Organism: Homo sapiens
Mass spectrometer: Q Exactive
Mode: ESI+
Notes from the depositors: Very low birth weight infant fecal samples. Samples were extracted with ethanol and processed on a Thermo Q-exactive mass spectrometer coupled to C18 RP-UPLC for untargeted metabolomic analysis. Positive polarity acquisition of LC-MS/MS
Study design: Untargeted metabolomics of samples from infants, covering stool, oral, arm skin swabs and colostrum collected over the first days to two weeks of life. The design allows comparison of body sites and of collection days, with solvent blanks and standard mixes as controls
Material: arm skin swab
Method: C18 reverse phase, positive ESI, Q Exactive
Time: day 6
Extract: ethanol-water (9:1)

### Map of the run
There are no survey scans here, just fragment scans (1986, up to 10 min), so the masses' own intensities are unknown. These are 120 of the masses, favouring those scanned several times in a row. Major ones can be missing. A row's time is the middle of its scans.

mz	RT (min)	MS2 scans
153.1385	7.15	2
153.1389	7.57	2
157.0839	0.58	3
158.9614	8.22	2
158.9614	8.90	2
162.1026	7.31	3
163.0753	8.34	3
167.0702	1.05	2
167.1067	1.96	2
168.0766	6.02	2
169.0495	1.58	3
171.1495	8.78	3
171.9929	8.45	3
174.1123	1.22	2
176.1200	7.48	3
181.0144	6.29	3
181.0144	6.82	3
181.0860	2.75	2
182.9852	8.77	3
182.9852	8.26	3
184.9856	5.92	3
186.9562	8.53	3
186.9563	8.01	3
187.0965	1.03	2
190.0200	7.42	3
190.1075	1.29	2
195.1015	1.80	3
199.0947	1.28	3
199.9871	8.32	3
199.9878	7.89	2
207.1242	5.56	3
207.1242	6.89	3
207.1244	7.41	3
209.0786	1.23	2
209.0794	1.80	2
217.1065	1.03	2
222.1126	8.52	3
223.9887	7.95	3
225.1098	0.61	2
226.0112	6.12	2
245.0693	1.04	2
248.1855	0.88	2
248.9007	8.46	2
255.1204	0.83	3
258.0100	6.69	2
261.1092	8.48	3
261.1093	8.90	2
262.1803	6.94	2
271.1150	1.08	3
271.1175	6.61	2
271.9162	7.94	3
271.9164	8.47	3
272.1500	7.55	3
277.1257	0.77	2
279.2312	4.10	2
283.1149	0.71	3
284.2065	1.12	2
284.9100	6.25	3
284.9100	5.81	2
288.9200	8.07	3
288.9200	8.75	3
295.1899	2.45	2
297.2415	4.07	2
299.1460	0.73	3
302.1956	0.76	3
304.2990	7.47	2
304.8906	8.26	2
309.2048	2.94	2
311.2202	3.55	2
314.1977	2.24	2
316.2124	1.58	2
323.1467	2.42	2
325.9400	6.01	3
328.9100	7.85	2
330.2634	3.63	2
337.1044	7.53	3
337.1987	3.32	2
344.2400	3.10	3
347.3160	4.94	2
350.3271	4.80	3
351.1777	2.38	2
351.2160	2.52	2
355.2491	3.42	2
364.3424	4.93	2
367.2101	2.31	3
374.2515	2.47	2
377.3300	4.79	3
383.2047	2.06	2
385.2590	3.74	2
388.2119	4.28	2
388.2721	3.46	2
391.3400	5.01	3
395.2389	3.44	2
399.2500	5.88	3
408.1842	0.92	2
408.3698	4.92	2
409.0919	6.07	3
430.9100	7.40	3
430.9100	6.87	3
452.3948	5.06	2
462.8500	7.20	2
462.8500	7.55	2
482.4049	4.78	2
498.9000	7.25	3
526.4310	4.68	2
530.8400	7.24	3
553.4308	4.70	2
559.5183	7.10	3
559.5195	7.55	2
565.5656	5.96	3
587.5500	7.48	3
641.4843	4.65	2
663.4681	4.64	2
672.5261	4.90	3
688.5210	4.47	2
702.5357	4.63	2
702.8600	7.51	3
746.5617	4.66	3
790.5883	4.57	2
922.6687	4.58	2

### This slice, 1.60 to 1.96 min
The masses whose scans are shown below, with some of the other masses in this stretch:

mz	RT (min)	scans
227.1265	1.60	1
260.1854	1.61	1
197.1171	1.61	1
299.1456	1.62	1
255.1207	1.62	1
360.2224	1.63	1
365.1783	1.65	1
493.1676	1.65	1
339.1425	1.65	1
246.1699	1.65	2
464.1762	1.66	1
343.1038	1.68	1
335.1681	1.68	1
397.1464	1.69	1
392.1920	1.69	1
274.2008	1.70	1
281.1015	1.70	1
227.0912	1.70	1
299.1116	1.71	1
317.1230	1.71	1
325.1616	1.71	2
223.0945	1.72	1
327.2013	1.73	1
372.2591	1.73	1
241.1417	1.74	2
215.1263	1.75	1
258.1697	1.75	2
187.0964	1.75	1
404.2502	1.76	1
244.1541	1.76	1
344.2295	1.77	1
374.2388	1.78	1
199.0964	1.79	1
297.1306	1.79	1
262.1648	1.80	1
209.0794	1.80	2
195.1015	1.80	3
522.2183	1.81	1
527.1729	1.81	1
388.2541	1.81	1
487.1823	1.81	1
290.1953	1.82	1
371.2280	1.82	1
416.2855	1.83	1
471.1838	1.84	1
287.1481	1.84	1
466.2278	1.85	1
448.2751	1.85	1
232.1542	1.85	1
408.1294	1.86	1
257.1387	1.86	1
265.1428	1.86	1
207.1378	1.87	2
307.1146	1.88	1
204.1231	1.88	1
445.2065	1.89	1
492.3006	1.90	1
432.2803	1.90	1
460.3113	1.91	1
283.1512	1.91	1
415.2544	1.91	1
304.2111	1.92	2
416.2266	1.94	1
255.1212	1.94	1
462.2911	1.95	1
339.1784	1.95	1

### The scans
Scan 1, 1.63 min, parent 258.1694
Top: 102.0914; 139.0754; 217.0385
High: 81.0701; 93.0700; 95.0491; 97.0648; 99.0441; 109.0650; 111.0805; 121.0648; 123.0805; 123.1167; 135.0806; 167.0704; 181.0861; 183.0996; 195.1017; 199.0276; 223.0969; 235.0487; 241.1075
The ion is C13H24NO4+. (p = 0.92).
Peaks:
- 81.0701 = C6H9+ (loss of C7H15NO4)
- 93.0700 = C7H9+ (loss of C6H15NO4)
- 95.0491 = C6H7O+ (loss of C7H17NO3)
- 97.0648 = C6H9O+ (loss of C7H15NO3)
- 99.0441 = C5H7O2+ (loss of C8H17NO2)
- 109.0650 = C7H9O+ (loss of C6H15NO3)
- 111.0805 = C7H11O+ (loss of C6H13NO3)
- 121.0648 = C8H9O+
- 123.0805 = C8H11O+ (loss of C5H13NO3)
- 123.1167 = C9H15+ (loss of C4H9NO4)
- 135.0806 = C9H11O+
- 139.0754 = C8H11O2+ (loss of C5H13NO2)
- 181.0861 = C10H13O3+
- 195.1017 = C11H15O3+

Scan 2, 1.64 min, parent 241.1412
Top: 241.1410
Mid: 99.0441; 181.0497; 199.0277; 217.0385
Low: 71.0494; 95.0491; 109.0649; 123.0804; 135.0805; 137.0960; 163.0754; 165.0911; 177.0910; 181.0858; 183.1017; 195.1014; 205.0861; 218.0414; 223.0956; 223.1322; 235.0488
Ion formula probably C11H22NaO4+. Another ion of the same compound would help confirm this.

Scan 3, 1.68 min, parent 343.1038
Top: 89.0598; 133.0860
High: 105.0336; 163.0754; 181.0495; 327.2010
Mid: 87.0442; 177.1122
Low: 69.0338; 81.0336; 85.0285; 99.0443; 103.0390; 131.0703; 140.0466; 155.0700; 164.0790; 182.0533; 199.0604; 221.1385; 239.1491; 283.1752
Likely formula C15H20O10 ([M+H-H2O]+, ion C15H19O9+). This scan alone may not settle the call. (p = 0.72).
Structure candidates for C15H20O10 [M+H-H2O]+, most likely first:
- COc1cc(C(=O)OCC2OC(O)C(O)C(O)C2O)cc(OC)c1O, p=31%
- Benzoic acid + 1O, 2MeO, O-Hex, COc1cc(C(=O)OC2OC(CO)C(O)C(O)C2O)cc(OC)c1O, p=5%
- none of these, p=64%
Peaks:
- 87.0442 = C4H7O2+
- 89.0598 = C4H9O2+
- 105.0336 = C7H5O+
- 133.0860 = C6H13O3+
- 163.0754 = C10H11O2+ (loss of C5H8O7)
- 181.0495 = C9H9O4+ (loss of C6H10O5)

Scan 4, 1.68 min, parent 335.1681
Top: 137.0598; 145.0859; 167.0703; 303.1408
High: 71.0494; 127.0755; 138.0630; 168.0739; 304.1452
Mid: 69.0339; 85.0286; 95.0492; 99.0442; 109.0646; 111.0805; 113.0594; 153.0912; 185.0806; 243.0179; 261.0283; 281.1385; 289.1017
Mass differences fit CH4O to 303.1408. Small ions: 85.0286 C4H5O2+, 69.0339 C4H5O+.

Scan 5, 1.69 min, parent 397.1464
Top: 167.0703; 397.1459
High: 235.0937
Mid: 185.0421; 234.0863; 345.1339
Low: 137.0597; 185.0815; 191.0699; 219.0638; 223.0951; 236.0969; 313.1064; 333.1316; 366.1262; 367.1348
[M+Na]+ of C17H26O9; a weak lead is Dihydrosyringin, COc1cc(CCCO)cc(OC)c1OC1OC(CO)C(O)C(O)C1O or something close to it. (p = 0.51).
Structure candidates for C17H26O9 [M+Na]+, most likely first:
- Dihydrosyringin, COc1cc(CCCO)cc(OC)c1OC1OC(CO)C(O)C(O)C1O, p=41%
- none of these, p=59%
Peaks:
- 167.0703 = C9H11O3+
- 185.0421 = C6H10NaO5+
- 234.0863 = C11H15NaO4+•
- 235.0937 = C11H16NaO4+ (loss of C6H10O5)
- 397.1459 = C17H26NaO9+ precursor

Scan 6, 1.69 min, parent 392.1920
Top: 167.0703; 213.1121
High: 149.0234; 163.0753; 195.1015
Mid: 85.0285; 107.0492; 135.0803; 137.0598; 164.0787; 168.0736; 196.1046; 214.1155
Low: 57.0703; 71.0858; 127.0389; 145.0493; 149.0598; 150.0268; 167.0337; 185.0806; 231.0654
Comes out with scan 5, and the two masses fit one molecule, C17H26O9, as [M+Na]+ there and [M+NH4]+ here. [M+NH4]+ of C17H26O9; a weak lead is Dihydrosyringin, COc1cc(CCCO)cc(OC)c1OC1OC(CO)C(O)C(O)C1O or something close to it. (p = 0.62).
Peaks:
- 85.0285 = C4H5O2+
- 107.0492 = C7H7O+
- 135.0803 = C9H11O+
- 137.0598 = C8H9O2+
- 149.0234 = C8H5O3+
- 163.0753 = C10H11O2+
- 167.0703 = C9H11O3+
- 195.1015 = C11H15O3+ (loss of C6H15NO6)
- 213.1121 = C11H17O4+ (loss of C6H13NO5)

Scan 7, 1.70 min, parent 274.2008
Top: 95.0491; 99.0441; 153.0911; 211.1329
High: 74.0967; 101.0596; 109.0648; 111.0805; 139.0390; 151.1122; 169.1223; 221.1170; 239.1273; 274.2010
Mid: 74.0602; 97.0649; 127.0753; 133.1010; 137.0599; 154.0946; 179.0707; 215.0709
The ion is C14H28NO4+. This scan alone may not settle the call. (p = 0.92).
Peaks:
- 95.0491 = C6H7O+
- 97.0649 = C6H9O+ (loss of C8H19NO3)
- 99.0441 = C5H7O2+ (loss of C9H21NO2)
- 101.0596 = C5H9O2+ (loss of C9H19NO2)
- 109.0648 = C7H9O+
- 111.0805 = C7H11O+ (loss of C7H17NO3)
- 127.0753 = C7H11O2+ (loss of C7H17NO2)
- 133.1010 = C10H13+
- 137.0599 = C8H9O2+
- 139.0390 = C7H7O3+
- 169.1223 = C10H17O2+ (loss of C4H11NO2)
- 211.1329 = C12H19O3+
- 274.2010 = C14H28NO4+ precursor

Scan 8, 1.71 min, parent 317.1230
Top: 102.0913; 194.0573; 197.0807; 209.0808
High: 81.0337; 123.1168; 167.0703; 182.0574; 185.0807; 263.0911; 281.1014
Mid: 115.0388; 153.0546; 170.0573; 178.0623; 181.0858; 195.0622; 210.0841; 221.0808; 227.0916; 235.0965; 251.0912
Likely formula C14H20O8 ([M+H]+, ion C14H21O8+). (p = 0.95).
Peaks:
- 81.0337 = C5H5O+
- 115.0388 = C5H7O3+
- 123.1168 = C9H15+ (loss of C5H6O8)
- 153.0546 = C8H9O3+ (loss of C6H12O5)
- 167.0703 = C9H11O3+ (loss of C5H10O5)
- 178.0623 = C10H10O3+•
- 181.0858 = C10H13O3+ (loss of C4H8O5)
- 182.0574 = C9H10O4+•
- 185.0807 = C9H13O4+ (loss of C5H8O4)
- 194.0573 = C10H10O4+•
- 197.0807 = C10H13O4+ (loss of C4H8O4)
- 209.0808 = C11H13O4+ (loss of C3H8O4)
- 221.0808 = C12H13O4+
- 227.0916 = C11H15O5+ (loss of C3H6O3)
- 235.0965 = C13H15O4+
- 251.0912 = C13H15O5+
- 263.0911 = C14H15O5+ (loss of 3 H2O)
- 281.1014 = C14H17O6+ (loss of 2 H2O)

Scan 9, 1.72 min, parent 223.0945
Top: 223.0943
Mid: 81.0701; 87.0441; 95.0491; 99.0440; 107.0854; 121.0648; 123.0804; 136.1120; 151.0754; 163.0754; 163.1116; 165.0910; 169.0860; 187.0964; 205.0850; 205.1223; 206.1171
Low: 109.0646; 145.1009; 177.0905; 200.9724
Likely formula C10H16O4 ([M+Na]+, ion C10H16NaO4+). This scan alone may not settle the call. (p = 0.83).
Peaks:
- 81.0701 = C6H9+ (loss of C4H7NaO4)
- 87.0441 = C4H7O2+ (loss of C6H9NaO2)
- 95.0491 = C6H7O+ (loss of C4H9NaO3)
- 99.0440 = C5H7O2+ (loss of C5H9NaO2)
- 107.0854 = C8H11+ (loss of C2H5NaO4)
- 109.0646 = C7H9O+ (loss of C3H7NaO3)
- 121.0648 = C8H9O+
- 123.0804 = C8H11O+ (loss of C2H5NaO3)
- 151.0754 = C9H11O2+
- 163.0754 = C10H11O2+
- 165.0910 = C10H13O2+
- 169.0860 = C9H13O3+ (loss of CH3NaO)
- 187.0964 = C9H15O4+ (loss of CHNa)
- 205.0850 = C10H14NaO3+ (loss of H2O)
- 223.0943 = C10H16NaO4+ precursor

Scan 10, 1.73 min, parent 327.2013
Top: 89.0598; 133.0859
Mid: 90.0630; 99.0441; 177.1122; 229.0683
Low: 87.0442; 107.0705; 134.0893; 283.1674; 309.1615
C14H30O8, seen as [M+H]+; assigned to heptaethylene glycol, OCCOCCOCCOCCOCCOCCOCCO. (p = 0.94).
Structure candidates for C14H30O8 [M+H]+, most likely first:
- heptaethylene glycol, OCCOCCOCCOCCOCCOCCOCCO, p=94%
- none of these, p=6%
Peaks:
- 89.0598 = C4H9O2+ (*CCOCCO)
- 99.0441 = C5H7O2+
- 133.0859 = C6H13O3+ (*CCOCCOCCO)
- 177.1122 = C8H17O4+ (*CCOCCOCCOCCO)

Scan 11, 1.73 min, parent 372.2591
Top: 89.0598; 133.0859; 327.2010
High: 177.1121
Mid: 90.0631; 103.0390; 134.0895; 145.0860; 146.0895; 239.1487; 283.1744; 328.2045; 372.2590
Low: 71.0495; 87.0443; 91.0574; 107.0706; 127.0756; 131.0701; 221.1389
Likely formula C16H34O8 ([M+NH4]+, ion C16H38NO8+). (p = 0.87). Class: Organooxygen compounds.
Peaks:
- 89.0598 = C4H9O2+
- 103.0390 = C4H7O3+
- 133.0859 = C6H13O3+
- 145.0860 = C7H13O3+
- 177.1121 = C8H17O4+
- 239.1487 = C10H23O6+ (loss of C6H15NO2)
- 283.1744 = C12H27O7+ (loss of C4H11NO)
- 327.2010 = C14H31O8+ (loss of C2H7N)
- 372.2590 = C16H38NO8+ precursor

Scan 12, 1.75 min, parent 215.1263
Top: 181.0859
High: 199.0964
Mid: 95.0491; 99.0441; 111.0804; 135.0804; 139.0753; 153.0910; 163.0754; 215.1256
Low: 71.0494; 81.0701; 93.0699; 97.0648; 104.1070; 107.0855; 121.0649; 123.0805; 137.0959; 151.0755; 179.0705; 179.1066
Likely formula C11H18O4 ([M+H]+, ion C11H19O4+). (p = 0.80).
Peaks:
- 95.0491 = C6H7O+ (loss of C5H12O3)
- 99.0441 = C5H7O2+ (loss of C6H12O2)
- 111.0804 = C7H11O+ (loss of C4H8O3)
- 135.0804 = C9H11O+
- 139.0753 = C8H11O2+ (loss of C3H8O2)
- 153.0910 = C9H13O2+ (loss of C2H6O2)
- 163.0754 = C10H11O2+
- 181.0859 = C10H13O3+
- 199.0964 = C10H15O4+ (loss of CH4)
- 215.1256 = C11H19O4+ precursor

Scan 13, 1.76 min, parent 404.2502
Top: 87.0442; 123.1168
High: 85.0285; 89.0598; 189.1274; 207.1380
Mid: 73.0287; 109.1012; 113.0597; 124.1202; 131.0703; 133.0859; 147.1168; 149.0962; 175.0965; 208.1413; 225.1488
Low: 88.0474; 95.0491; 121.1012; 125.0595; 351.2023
Ion formula probably C16H38NO10+. Another ion of the same compound would help confirm this. (p = 0.57).
Peaks:
- 73.0287 = C3H5O2+
- 85.0285 = C4H5O2+
- 87.0442 = C4H7O2+
- 89.0598 = C4H9O2+
- 109.1012 = C8H13+
- 113.0597 = C6H9O2+
- 123.1168 = C9H15+
- 131.0703 = C6H11O3+
- 133.0859 = C6H13O3+
- 147.1168 = C11H15+
- 149.0962 = C10H13O+
- 175.0965 = C8H15O4+
- 189.1274 = C13H17O+
- 207.1380 = C13H19O2+
- 225.1488 = C13H21O3+

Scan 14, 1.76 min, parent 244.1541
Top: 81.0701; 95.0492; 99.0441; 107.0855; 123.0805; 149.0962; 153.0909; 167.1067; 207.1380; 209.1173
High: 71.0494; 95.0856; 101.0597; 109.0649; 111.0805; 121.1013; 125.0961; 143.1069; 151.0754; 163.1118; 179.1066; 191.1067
Likely formula C12H18O4 ([M+NH4]+, ion C12H22NO4+). (p = 0.86).
Peaks:
- 71.0494 = C4H7O+ (loss of C8H15NO3)
- 81.0701 = C6H9+ (loss of C6H13NO4)
- 95.0492 = C6H7O+ (loss of C6H15NO3)
- 95.0856 = C7H11+ (loss of C5H11NO4)
- 99.0441 = C5H7O2+ (loss of C7H15NO2)
- 101.0597 = C5H9O2+ (loss of C7H13NO2)
- 107.0855 = C8H11+ (loss of C4H11NO4)
- 109.0649 = C7H9O+ (loss of C5H13NO3)
- 111.0805 = C7H11O+ (loss of C5H11NO3)
- 121.1013 = C9H13+ (loss of C3H9NO4)
- 123.0805 = C8H11O+ (loss of C4H11NO3)
- 125.0961 = C8H13O+ (loss of C4H9NO3)
- 143.1069 = C8H15O2+ (loss of C4H7NO2)
- 149.0962 = C10H13O+
- 151.0754 = C9H11O2+
- 153.0909 = C9H13O2+ (loss of C3H9NO2)
- 163.1118 = C11H15O+
- 167.1067 = C10H15O2+ (loss of C2H7NO2)
- 179.1066 = C11H15O2+
- 191.1067 = C12H15O2+ (loss of 2 H2O + NH3)
- 209.1173 = C12H17O3+ (loss of H2O + NH3)

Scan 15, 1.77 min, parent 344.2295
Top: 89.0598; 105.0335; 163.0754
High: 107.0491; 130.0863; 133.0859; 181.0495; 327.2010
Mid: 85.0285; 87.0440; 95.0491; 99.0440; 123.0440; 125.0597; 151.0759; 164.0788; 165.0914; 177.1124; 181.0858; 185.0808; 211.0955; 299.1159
Appears at about the same time as scan 10, and the two masses fit one molecule, C14H30O8, as [M+H]+ there and [M+NH4]+ here. That would make the ion C14H34NO8+.
Peaks:
- 85.0285 = C4H5O2+
- 87.0440 = C4H7O2+
- 89.0598 = C4H9O2+
- 95.0491 = C6H7O+
- 99.0440 = C5H7O2+
- 105.0335 = C7H5O+
- 107.0491 = C7H7O+
- 123.0440 = C7H7O2+
- 125.0597 = C7H9O2+
- 133.0859 = C6H13O3+
- 151.0759 = C9H11O2+
- 163.0754 = C10H11O2+
- 165.0914 = C10H13O2+
- 177.1124 = C8H17O4+
- 181.0858 = C10H13O3+
- 185.0808 = C9H13O4+
- 327.2010 = C14H31O8+ (loss of NH3)

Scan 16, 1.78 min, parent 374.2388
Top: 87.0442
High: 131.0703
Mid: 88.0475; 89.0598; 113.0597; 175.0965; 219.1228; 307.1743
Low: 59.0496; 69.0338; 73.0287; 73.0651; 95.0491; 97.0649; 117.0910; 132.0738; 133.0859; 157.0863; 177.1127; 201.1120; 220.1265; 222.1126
Ion formula probably C15H36NO9+. (p = 0.66).
Structure candidates for C15H32O9 [M+NH4]+, most likely first:
- COC(O)COCCOCCOCCOCCOCCOCCO, p=41%
- none of these, p=59%
Peaks:
- 87.0442 = C4H7O2+
- 89.0598 = C4H9O2+
- 113.0597 = C6H9O2+
- 131.0703 = C6H11O3+
- 175.0965 = C8H15O4+
- 307.1743 = C14H27O7+

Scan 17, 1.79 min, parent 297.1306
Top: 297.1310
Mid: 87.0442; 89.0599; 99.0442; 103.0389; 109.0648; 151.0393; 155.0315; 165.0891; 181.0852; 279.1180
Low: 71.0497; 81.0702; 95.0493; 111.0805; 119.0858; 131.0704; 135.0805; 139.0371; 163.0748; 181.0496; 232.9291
Likely formula C13H22O6 ([M+Na]+, ion C13H22NaO6+). (p = 0.75).
Peaks:
- 71.0497 = C4H7O+
- 81.0702 = C6H9+
- 87.0442 = C4H7O2+
- 89.0599 = C4H9O2+
- 95.0493 = C6H7O+
- 99.0442 = C5H7O2+ (loss of C8H15NaO4)
- 103.0389 = C4H7O3+ (loss of C9H15NaO3)
- 109.0648 = C7H9O+ (loss of C6H13NaO5)
- 111.0805 = C7H11O+ (loss of C6H11NaO5)
- 119.0858 = C9H11+
- 131.0704 = C6H11O3+ (loss of C7H11NaO3)
- 135.0805 = C9H11O+
- 139.0371 = C5H8NaO3+ (loss of C8H14O3)
- 151.0393 = C8H7O3+
- 155.0315 = C5H8NaO4+ (loss of C8H14O2)
- 163.0748 = C10H11O2+
- 165.0891 = C8H14NaO2+ (loss of C5H8O4)
- 181.0852 = C10H13O3+
- 297.1310 = C13H22NaO6+ precursor

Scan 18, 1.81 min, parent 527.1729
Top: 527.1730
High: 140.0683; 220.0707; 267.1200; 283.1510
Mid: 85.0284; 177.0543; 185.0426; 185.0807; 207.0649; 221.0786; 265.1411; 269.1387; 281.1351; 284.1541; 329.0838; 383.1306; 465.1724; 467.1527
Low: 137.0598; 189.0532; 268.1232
Ion formula probably C22H32NaO13+. (p = 0.67).
Peaks:
- 85.0284 = C4H5O2+
- 137.0598 = C8H9O2+
- 177.0543 = C10H9O3+
- 185.0426 = C6H10NaO5+
- 185.0807 = C9H13O4+
- 189.0532 = C9H10NaO3+
- 207.0649 = C11H11O4+
- 220.0707 = C10H13NaO4+•
- 221.0786 = C10H14NaO4+
- 265.1411 = C13H22NaO4+
- 267.1200 = C12H20NaO5+
- 269.1387 = C14H21O5+
- 281.1351 = C13H22NaO5+
- 283.1510 = C13H24NaO5+
- 329.0838 = C12H18NaO9+ (loss of C10H14O4)
- 383.1306 = C16H24NaO9+ (loss of C6H8O4)
- 465.1724 = C21H30NaO10+ (loss of CH2O3)
- 467.1527 = C20H28NaO11+ (loss of C2H4O2)
- 527.1730 = C22H32NaO13+ precursor

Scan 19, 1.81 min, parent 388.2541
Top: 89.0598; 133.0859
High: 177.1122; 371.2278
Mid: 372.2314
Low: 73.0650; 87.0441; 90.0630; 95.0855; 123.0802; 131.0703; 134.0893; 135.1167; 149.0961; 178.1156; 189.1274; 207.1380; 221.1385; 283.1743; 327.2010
Likely Octaethylene glycol, OCCOCCOCCOCCOCCOCCOCCOCCO (C16H34O9, [M+NH4]+). (p = 0.90). Class: Organooxygen compounds.
Structure candidates for C16H34O9 [M+NH4]+, most likely first:
- Octaethylene glycol, OCCOCCOCCOCCOCCOCCOCCOCCO, p=90%
- none of these, p=10%
Peaks:
- 89.0598 = C4H9O2+ (*CCOCCO)
- 133.0859 = C6H13O3+ (*CCOCCOCCO)
- 177.1122 = C8H17O4+ (*CCOCCOCCOCCO)
- 371.2278 = C16H35O9+ (loss of NH3)

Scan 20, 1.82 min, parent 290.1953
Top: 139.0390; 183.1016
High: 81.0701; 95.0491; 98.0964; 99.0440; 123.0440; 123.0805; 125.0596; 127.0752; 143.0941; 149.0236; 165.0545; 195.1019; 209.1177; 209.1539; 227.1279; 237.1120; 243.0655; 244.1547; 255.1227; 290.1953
Ion formula probably C14H28NO5+. Another ion of the same compound would help confirm this. (p = 0.75).
Peaks:
- 81.0701 = C6H9+
- 95.0491 = C6H7O+
- 98.0964 = C6H12N+ (loss of C8H16O5)
- 99.0440 = C5H7O2+ (loss of C9H21NO3)
- 123.0440 = C7H7O2+
- 123.0805 = C8H11O+
- 125.0596 = C7H9O2+
- 127.0752 = C7H11O2+ (loss of C7H17NO3)
- 139.0390 = C7H7O3+
- 195.1019 = C11H15O3+
- 209.1177 = C12H17O3+
- 209.1539 = C13H21O2+
- 227.1279 = C12H19O4+
- 244.1547 = C12H22NO4+ (loss of C2H6O)
- 290.1953 = C14H28NO5+ precursor

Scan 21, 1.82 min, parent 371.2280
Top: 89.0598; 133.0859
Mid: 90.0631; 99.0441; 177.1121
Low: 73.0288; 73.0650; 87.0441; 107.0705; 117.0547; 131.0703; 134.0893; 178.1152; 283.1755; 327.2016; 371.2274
Comes out with scan 19, and together they fit one molecule, C16H34O9, as [M+NH4]+ there and [M+H]+ here. C16H34O9, seen as [M+H]+; assigned to Octaethylene glycol, OCCOCCOCCOCCOCCOCCOCCOCCO. (p = 0.91).
Structure candidates for C16H34O9 [M+H]+, most likely first:
- Octaethylene glycol, OCCOCCOCCOCCOCCOCCOCCOCCO, p=91%
- none of these, p=9%
Peaks:
- 89.0598 = C4H9O2+ (*CCOCCO)
- 99.0441 = C5H7O2+
- 133.0859 = C6H13O3+ (*CCOCCOCCO)
- 177.1121 = C8H17O4+ (*CCOCCOCCOCCO)
- 371.2274 = C16H35O9+ precursor

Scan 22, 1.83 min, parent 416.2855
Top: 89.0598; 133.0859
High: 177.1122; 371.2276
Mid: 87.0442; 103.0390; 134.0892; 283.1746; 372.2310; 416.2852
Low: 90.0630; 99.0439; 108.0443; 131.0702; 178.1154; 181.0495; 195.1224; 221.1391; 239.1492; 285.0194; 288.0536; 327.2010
Likely formula C18H38O9 ([M+NH4]+, ion C18H42NO9+). (p = 0.84). Class: Organooxygen compounds.
Structure candidates for C18H38O9 [M+NH4]+, most likely first:
- 3,6,9,12,15,18,21,24-octaoxahexacosan-1-ol, CCOCCOCCOCCOCCOCCOCCOCCOCCO, p=41%
- none of these, p=59%
Peaks:
- 87.0442 = C4H7O2+
- 89.0598 = C4H9O2+
- 103.0390 = C4H7O3+
- 133.0859 = C6H13O3+
- 177.1122 = C8H17O4+
- 283.1746 = C12H27O7+ (loss of C6H15NO2)
- 371.2276 = C16H35O9+ (loss of C2H7N)
- 416.2852 = C18H42NO9+ precursor

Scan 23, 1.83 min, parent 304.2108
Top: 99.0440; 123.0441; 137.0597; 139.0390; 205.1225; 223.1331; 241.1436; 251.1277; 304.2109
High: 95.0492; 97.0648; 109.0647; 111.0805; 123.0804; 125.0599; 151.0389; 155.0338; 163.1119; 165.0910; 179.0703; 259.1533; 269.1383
Mass differences fit C2H7N to 259.1533. Formula candidates: C15H30NO5+, score 0.27.

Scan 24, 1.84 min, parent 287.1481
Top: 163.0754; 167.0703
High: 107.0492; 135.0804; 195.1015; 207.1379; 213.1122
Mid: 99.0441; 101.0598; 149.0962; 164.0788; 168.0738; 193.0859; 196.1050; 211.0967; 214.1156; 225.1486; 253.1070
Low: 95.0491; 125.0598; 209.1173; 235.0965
Likely formula C14H22O6 ([M+H]+, ion C14H23O6+). (p = 0.87).
Structure candidates for C14H22O6 [M+H]+, most likely first:
- COc1cc(CCCO)cc(OC)c1OC(CO)CO, p=14%
- none of these, p=86%
Peaks:
- 99.0441 = C5H7O2+ (loss of C9H16O4)
- 101.0598 = C5H9O2+ (loss of C9H14O4)
- 107.0492 = C7H7O+ (loss of C7H16O5)
- 135.0804 = C9H11O+ (loss of C5H12O5)
- 149.0962 = C10H13O+ (loss of C4H10O5)
- 167.0703 = C9H11O3+ (loss of C5H12O3)
- 193.0859 = C11H13O3+
- 195.1015 = C11H15O3+ (loss of C3H8O3)
- 207.1379 = C13H19O2+ (loss of CH4O4)
- 211.0967 = C11H15O4+ (loss of C3H8O2)
- 213.1122 = C11H17O4+ (loss of C3H6O2)
- 225.1486 = C13H21O3+ (loss of CH2O3)
- 253.1070 = C13H17O5+

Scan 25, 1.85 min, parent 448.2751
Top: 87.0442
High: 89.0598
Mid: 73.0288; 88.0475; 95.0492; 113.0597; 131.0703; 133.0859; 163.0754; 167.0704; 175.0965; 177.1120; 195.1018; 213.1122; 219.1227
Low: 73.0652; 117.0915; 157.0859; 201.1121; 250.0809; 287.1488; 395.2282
Ion formula probably C18H42NO11+. (p = 0.66).
Peaks:
- 73.0288 = C3H5O2+
- 87.0442 = C4H7O2+
- 89.0598 = C4H9O2+
- 95.0492 = C6H7O+
- 113.0597 = C6H9O2+
- 131.0703 = C6H11O3+
- 133.0859 = C6H13O3+
- 163.0754 = C10H11O2+
- 167.0704 = C9H11O3+
- 175.0965 = C8H15O4+
- 177.1120 = C8H17O4+
- 195.1018 = C11H15O3+
- 213.1122 = C11H17O4+
- 219.1227 = C10H19O5+

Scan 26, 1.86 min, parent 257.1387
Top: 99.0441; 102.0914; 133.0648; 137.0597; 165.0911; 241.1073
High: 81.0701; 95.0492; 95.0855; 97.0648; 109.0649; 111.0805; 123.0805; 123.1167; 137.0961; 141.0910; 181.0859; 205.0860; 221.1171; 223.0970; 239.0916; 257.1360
Likely formula C13H20O5 ([M+H]+, ion C13H21O5+). (p = 0.80).
Peaks:
- 81.0701 = C6H9+ (loss of C7H12O5)
- 95.0492 = C6H7O+ (loss of C7H14O4)
- 95.0855 = C7H11+ (loss of C6H10O5)
- 97.0648 = C6H9O+ (loss of C7H12O4)
- 99.0441 = C5H7O2+ (loss of C8H14O3)
- 109.0649 = C7H9O+ (loss of C6H12O4)
- 111.0805 = C7H11O+ (loss of C6H10O4)
- 123.0805 = C8H11O+ (loss of C5H10O4)
- 123.1167 = C9H15+ (loss of C4H6O5)
- 133.0648 = C9H9O+
- 137.0597 = C8H9O2+ (loss of C5H12O3)
- 137.0961 = C9H13O+ (loss of C4H8O4)
- 141.0910 = C8H13O2+ (loss of C5H8O3)
- 165.0911 = C10H13O2+ (loss of C3H8O3)
- 181.0859 = C10H13O3+ (loss of C3H8O2)
- 205.0860 = C12H13O3+
- 221.1171 = C13H17O3+ (loss of 2 H2O)
- 223.0970 = C12H15O4+
- 241.1073 = C12H17O5+ (loss of CH4)
- 257.1360 = C13H21O5+ precursor

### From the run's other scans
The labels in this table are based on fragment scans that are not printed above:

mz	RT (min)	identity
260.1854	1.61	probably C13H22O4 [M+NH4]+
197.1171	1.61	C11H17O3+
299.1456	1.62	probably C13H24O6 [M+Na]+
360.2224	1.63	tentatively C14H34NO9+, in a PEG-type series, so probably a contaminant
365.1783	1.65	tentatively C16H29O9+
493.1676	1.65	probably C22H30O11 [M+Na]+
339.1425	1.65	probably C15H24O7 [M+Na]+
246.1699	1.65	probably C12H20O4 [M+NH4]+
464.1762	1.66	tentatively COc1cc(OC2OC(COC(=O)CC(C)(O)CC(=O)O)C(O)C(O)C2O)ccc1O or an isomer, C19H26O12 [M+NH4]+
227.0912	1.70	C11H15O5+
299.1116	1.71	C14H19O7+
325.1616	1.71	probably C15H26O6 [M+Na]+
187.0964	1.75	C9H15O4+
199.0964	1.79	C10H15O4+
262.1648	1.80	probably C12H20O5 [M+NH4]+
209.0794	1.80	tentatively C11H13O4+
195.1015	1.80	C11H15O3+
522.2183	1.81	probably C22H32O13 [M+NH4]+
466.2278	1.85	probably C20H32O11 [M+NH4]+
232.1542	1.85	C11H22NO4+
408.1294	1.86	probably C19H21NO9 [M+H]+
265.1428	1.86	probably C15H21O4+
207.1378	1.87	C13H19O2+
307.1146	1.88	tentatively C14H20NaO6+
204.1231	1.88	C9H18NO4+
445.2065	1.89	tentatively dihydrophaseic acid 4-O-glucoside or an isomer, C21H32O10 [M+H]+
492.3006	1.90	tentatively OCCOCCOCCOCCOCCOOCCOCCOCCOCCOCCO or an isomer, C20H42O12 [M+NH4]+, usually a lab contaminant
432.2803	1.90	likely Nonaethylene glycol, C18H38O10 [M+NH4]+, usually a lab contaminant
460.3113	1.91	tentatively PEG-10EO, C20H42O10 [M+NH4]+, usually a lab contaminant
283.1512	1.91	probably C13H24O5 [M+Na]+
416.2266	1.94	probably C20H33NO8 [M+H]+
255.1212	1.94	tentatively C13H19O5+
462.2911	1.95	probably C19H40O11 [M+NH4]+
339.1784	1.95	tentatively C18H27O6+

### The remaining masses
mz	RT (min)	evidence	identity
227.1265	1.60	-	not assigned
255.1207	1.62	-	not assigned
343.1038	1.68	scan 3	probably C15H20O10 [M+H-H2O]+
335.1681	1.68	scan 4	not assigned
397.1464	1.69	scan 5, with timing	probably [M+Na]+ of the molecule that gives 392.1920 (tentatively Dihydrosyringin or an isomer)
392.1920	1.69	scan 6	tentatively Dihydrosyringin or an isomer, C17H26O9 [M+NH4]+
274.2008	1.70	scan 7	probably C14H28NO4+
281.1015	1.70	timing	probably [M+H-2H2O]+ of the molecule that gives 317.1230 (C14H20O8)
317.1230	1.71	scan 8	probably C14H20O8 [M+H]+
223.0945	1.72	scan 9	probably C10H16O4 [M+Na]+
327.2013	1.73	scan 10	heptaethylene glycol, C14H30O8 [M+H]+, usually a lab contaminant
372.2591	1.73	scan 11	probably C16H34O8 [M+NH4]+, in a PEG-type series, so probably a contaminant
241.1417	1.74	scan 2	tentatively C11H22NaO4+
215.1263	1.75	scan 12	probably C11H18O4 [M+H]+
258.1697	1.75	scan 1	C13H24NO4+
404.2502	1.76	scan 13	tentatively C16H38NO10+, in a PEG-type series, so probably a contaminant
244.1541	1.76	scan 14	probably C12H18O4 [M+NH4]+
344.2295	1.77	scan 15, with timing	probably [M+NH4]+ of the molecule that gives 327.2013 (heptaethylene glycol), usually a lab contaminant
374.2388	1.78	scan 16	tentatively C15H36NO9+
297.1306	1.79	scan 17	probably C13H22O6 [M+Na]+
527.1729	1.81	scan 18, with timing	probably [M+Na]+ of the molecule that gives 522.2183 (C22H32O13)
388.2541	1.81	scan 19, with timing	probably [M+NH4]+ of the molecule that gives 371.2280 (Octaethylene glycol), usually a lab contaminant
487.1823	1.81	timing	probably [M+H-H2O]+ of the molecule that gives 522.2183 (C22H32O13)
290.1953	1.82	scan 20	tentatively C14H28NO5+
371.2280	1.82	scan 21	Octaethylene glycol, C16H34O9 [M+H]+, usually a lab contaminant
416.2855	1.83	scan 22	probably C18H38O9 [M+NH4]+, in a PEG-type series, so probably a contaminant
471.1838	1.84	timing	probably [M+Na]+ of the molecule that gives 466.2278 (C20H32O11)
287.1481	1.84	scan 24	probably C14H22O6 [M+H]+
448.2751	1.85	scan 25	tentatively C18H42NO11+, in a PEG-type series, so probably a contaminant
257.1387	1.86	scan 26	probably C13H20O5 [M+H]+
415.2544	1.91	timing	probably [M+H]+ of the molecule that gives 432.2803 (likely Nonaethylene glycol), usually a lab contaminant
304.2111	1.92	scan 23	not assigned

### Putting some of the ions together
- At 1.69 min, 2 masses probably come from one molecule, tentatively Dihydrosyringin or an isomer (C17H26O9): 392.1920 [M+NH4]+ and 397.1464 [M+Na]+.
- At 1.71 min, 2 masses probably come from one molecule, C14H20O8: 317.1230 [M+H]+ and 281.1015 [M+H-2H2O]+.
- At 1.73 min, 2 masses probably come from one molecule, heptaethylene glycol (C14H30O8), usually a lab contaminant: 327.2013 [M+H]+ and 344.2295 [M+NH4]+.
- At 1.81 min, 3 masses probably come from one molecule, C22H32O13: 522.2183 [M+NH4]+, 527.1729 [M+Na]+ and 487.1823 [M+H-H2O]+.
- At 1.82 min, 2 masses probably come from one molecule, Octaethylene glycol (C16H34O9), usually a lab contaminant: 371.2280 [M+H]+ and 388.2541 [M+NH4]+.
- At 1.85 min, 2 masses probably come from one molecule, C20H32O11: 466.2278 [M+NH4]+ and 471.1838 [M+Na]+.
- At 1.90 min, 2 masses probably come from one molecule, likely Nonaethylene glycol (C18H38O10), usually a lab contaminant: 432.2803 [M+NH4]+ and 415.2544 [M+H]+.